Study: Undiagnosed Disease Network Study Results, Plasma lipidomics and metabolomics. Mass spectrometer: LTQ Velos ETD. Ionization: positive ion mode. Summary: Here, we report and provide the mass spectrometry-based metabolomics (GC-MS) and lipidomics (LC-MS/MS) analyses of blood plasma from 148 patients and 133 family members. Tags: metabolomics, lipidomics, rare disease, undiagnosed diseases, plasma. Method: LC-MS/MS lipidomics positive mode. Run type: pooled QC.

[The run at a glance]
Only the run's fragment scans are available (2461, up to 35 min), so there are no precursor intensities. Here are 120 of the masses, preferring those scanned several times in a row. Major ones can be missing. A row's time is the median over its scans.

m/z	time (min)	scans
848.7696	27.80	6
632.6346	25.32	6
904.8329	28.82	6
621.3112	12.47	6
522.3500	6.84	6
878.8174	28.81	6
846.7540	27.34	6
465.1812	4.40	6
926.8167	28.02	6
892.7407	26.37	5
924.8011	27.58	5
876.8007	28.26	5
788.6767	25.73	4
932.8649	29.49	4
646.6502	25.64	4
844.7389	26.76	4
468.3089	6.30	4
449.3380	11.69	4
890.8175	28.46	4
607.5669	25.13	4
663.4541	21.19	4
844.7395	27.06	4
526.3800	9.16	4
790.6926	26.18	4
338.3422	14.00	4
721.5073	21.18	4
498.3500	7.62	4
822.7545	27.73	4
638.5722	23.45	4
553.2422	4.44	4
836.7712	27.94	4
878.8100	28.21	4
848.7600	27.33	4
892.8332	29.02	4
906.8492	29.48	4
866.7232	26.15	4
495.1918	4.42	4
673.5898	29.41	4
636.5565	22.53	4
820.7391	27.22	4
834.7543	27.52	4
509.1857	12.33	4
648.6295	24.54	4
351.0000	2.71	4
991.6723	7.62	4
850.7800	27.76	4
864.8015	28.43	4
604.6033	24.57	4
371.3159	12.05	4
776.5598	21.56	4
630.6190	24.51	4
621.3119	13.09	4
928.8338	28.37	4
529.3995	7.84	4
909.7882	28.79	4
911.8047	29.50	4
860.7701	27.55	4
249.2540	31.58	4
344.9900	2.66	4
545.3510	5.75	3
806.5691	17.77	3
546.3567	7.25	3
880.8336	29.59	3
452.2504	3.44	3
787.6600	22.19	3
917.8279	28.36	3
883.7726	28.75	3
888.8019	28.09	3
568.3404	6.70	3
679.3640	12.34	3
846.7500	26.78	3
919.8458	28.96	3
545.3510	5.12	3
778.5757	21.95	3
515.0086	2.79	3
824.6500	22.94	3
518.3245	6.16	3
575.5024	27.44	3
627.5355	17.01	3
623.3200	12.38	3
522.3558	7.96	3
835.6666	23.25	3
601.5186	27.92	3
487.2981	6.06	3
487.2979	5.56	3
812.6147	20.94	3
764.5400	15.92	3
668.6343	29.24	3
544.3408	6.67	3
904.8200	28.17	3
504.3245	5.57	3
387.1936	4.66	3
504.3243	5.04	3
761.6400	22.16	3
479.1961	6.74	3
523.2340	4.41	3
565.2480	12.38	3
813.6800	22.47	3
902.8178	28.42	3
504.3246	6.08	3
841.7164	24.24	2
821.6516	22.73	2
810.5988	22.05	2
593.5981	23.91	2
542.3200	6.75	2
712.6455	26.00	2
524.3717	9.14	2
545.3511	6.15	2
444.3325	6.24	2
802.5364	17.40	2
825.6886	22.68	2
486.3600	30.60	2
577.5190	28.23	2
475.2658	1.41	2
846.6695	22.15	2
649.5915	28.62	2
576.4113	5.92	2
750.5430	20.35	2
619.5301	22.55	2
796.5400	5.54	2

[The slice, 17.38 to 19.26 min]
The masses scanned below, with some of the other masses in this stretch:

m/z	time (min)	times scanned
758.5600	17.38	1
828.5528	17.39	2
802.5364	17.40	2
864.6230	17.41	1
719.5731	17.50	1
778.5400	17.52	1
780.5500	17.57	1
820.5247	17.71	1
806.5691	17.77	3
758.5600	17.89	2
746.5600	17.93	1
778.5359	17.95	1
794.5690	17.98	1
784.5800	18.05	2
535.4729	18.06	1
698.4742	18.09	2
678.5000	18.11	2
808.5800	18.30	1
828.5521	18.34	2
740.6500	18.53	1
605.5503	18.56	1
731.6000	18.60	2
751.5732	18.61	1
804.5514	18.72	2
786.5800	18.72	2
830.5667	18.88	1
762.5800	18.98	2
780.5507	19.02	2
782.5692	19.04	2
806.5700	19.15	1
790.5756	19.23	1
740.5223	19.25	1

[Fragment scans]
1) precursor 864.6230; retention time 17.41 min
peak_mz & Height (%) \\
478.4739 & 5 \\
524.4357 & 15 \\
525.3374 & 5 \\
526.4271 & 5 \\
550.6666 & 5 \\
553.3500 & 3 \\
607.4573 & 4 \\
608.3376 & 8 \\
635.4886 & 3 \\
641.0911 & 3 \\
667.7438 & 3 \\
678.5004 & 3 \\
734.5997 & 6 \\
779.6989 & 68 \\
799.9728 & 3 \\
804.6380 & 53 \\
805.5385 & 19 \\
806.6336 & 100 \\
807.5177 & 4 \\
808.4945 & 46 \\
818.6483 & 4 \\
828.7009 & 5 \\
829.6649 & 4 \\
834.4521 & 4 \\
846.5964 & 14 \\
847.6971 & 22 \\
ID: Tentative composition C46H90NO11S+. A better scan would help confirm this.

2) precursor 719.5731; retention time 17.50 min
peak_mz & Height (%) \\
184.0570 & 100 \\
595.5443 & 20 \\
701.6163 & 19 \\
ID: Tentative composition C39H80N2O7P+. A better scan would help confirm this.

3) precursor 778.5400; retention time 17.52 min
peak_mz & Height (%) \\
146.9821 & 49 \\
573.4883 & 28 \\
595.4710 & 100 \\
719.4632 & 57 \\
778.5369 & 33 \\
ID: Tentative composition C42H78NNaO8P+. Estimated probability 0.51. Class: Glycerophospholipids.
Peak assignments:
778.5369 = C42H78NNaO8P+ (precursor)
719.4632 = C39H69NaO8P+ (loss of C3H9N)
146.9821 = C2H5NaO4P+

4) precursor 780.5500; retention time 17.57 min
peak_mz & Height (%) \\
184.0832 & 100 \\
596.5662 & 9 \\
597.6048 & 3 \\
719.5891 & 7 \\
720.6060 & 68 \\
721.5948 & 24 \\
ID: Tentative composition C44H79NO8P+.

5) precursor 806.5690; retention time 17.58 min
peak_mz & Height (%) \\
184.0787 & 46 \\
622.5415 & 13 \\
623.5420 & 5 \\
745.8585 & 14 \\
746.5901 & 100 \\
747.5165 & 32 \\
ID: Tentative composition C46H81NO8P+. A better scan would help confirm this.

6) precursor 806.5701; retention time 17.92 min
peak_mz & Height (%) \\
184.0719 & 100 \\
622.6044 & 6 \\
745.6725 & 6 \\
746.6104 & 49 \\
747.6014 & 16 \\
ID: Tentative composition C46H81NO8P+.

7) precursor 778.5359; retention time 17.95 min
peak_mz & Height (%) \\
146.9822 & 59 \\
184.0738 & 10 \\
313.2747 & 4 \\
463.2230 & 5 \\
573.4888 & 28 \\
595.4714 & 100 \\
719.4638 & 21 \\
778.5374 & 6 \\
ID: Tentative composition C42H78NNaO8P+. Estimated probability 0.51. Class: Glycerophospholipids.
Peak assignments:
778.5374 = C42H78NNaO8P+ (precursor)
719.4638 = C39H69NaO8P+ (loss of C3H9N)
463.2230 = C23H37NaO6P+
146.9822 = C2H5NaO4P+

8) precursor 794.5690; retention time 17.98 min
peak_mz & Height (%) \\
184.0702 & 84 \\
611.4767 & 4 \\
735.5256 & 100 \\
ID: Tentative composition C45H81NO8P+.

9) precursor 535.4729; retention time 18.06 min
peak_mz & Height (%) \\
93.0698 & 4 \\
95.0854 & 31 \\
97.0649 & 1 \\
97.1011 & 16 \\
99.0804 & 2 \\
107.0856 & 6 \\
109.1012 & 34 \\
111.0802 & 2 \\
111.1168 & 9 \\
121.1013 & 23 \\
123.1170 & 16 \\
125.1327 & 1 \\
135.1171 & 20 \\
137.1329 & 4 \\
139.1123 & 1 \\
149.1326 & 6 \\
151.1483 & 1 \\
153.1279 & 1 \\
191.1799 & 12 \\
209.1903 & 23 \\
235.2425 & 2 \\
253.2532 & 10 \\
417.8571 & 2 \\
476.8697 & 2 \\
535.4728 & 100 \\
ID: Tentative composition C34H63O4+.
Peak assignments:
535.4728 = C34H63O4+ (precursor)
253.2532 = C17H33O+
235.2425 = C17H31+
209.1903 = C14H25O+
191.1799 = C14H23+
149.1326 = C11H17+
137.1329 = C10H17+
135.1171 = C10H15+
125.1327 = C9H17+
123.1170 = C9H15+
121.1013 = C9H13+
111.1168 = C8H15+
111.0802 = C7H11O+
109.1012 = C8H13+
107.0856 = C8H11+
99.0804 = C6H11O+
97.1011 = C7H13+
97.0649 = C6H9O+
95.0854 = C7H11+
93.0698 = C7H9+

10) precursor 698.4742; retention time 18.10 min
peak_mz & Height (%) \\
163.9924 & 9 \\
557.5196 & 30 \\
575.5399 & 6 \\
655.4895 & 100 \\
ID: Composition C36H70NNaO8P+; not identified further. A better scan would help confirm this. Much of the strong signal is not assigned to this ion.

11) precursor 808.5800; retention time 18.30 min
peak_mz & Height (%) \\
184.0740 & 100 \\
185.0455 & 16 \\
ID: A weak lead: PC 38:6, C46H80NO8P, [M+H]+. The selected precursor is its M+2 isotope peak. Estimated probability 0.53.

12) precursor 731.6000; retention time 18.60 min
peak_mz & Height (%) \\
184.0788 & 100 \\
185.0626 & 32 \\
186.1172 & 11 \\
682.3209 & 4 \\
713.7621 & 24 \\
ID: Tentative composition C41H82N2O6P+. The selected precursor is its M+2 isotope peak.

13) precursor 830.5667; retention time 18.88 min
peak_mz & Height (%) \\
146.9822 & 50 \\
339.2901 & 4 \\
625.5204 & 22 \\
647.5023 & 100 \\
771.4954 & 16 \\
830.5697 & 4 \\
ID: Likely formula C46H82NO8P ([M+Na]+, ion C46H82NNaO8P+). Estimated probability 0.78. Class: Glycerophospholipids.
Peak assignments:
830.5697 = C46H82NNaO8P+ (precursor)
771.4954 = C43H73NaO8P+ (loss of C3H9N)
146.9822 = C2H5NaO4P+

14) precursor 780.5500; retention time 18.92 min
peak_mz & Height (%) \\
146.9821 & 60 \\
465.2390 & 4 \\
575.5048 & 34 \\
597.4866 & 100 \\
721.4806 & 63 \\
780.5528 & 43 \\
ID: Likely formula C42H80NO8P ([M+Na]+, ion C42H80NNaO8P+). Estimated probability 0.83. Class: Glycerophospholipids.
Peak assignments:
780.5528 = C42H80NNaO8P+ (precursor)
721.4806 = C39H71NaO8P+ (loss of C3H9N)
146.9821 = C2H5NaO4P+

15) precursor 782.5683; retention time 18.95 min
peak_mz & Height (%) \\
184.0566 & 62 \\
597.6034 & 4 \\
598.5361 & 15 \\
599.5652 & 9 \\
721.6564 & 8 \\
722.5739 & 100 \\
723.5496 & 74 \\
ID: Tentative composition C44H81NO8P+. A better scan would help confirm this.

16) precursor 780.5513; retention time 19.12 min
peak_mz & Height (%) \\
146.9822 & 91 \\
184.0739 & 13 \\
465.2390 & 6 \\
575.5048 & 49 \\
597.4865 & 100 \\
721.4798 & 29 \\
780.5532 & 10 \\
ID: Likely formula C42H80NO8P ([M+Na]+, ion C42H80NNaO8P+). Estimated probability 0.83. Class: Glycerophospholipids.
Peak assignments:
780.5532 = C42H80NNaO8P+ (precursor)
721.4798 = C39H71NaO8P+ (loss of C3H9N)
465.2390 = C23H39NaO6P+
146.9822 = C2H5NaO4P+

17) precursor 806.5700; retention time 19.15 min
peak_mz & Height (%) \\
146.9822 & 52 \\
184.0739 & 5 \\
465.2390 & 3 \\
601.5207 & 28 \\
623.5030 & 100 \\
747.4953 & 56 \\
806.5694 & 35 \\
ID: Tentative composition C44H82NNaO8P+. Estimated probability 0.74. Class: Glycerophospholipids.
Peak assignments:
806.5694 = C44H82NNaO8P+ (precursor)
747.4953 = C41H73NaO8P+ (loss of C3H9N)
601.5207 = C39H69O4+
146.9822 = C2H5NaO4P+

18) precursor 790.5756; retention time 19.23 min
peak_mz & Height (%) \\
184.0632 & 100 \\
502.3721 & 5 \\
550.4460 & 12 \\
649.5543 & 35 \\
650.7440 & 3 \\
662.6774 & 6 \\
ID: Tentative composition C46H81NO7P+.

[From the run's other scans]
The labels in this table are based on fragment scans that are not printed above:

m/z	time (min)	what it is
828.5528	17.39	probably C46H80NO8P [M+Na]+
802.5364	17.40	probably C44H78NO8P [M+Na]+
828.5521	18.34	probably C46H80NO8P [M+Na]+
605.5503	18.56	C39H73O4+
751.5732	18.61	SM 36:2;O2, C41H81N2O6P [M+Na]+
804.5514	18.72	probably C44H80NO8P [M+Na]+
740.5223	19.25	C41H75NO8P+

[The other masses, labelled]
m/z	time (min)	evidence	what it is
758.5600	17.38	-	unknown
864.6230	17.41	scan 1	tentatively C46H90NO11S+
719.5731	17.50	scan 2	tentatively C39H80N2O7P+
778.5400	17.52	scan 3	tentatively C42H78NNaO8P+
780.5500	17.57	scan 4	tentatively C44H79NO8P+
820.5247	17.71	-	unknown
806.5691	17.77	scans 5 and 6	tentatively C46H81NO8P+
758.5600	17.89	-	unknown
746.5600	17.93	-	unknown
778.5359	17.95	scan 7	tentatively C42H78NNaO8P+
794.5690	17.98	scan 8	tentatively C45H81NO8P+
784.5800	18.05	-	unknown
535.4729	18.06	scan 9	tentatively C34H63O4+
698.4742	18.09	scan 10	probably C36H70NNaO8P+ (the spectrum may be mixed)
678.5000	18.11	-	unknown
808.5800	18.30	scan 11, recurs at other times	perhaps an isotope peak of C46H81NO8P+ (perhaps background, or a peak's tail)
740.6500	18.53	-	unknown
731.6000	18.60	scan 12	perhaps an isotope peak of C41H82N2O6P+
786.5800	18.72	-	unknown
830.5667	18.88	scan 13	probably C46H82NO8P [M+Na]+
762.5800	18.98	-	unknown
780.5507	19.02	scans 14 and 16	probably C42H80NO8P [M+Na]+
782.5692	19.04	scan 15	tentatively C44H81NO8P+
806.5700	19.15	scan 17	tentatively C44H82NNaO8P+
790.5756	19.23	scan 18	tentatively C46H81NO7P+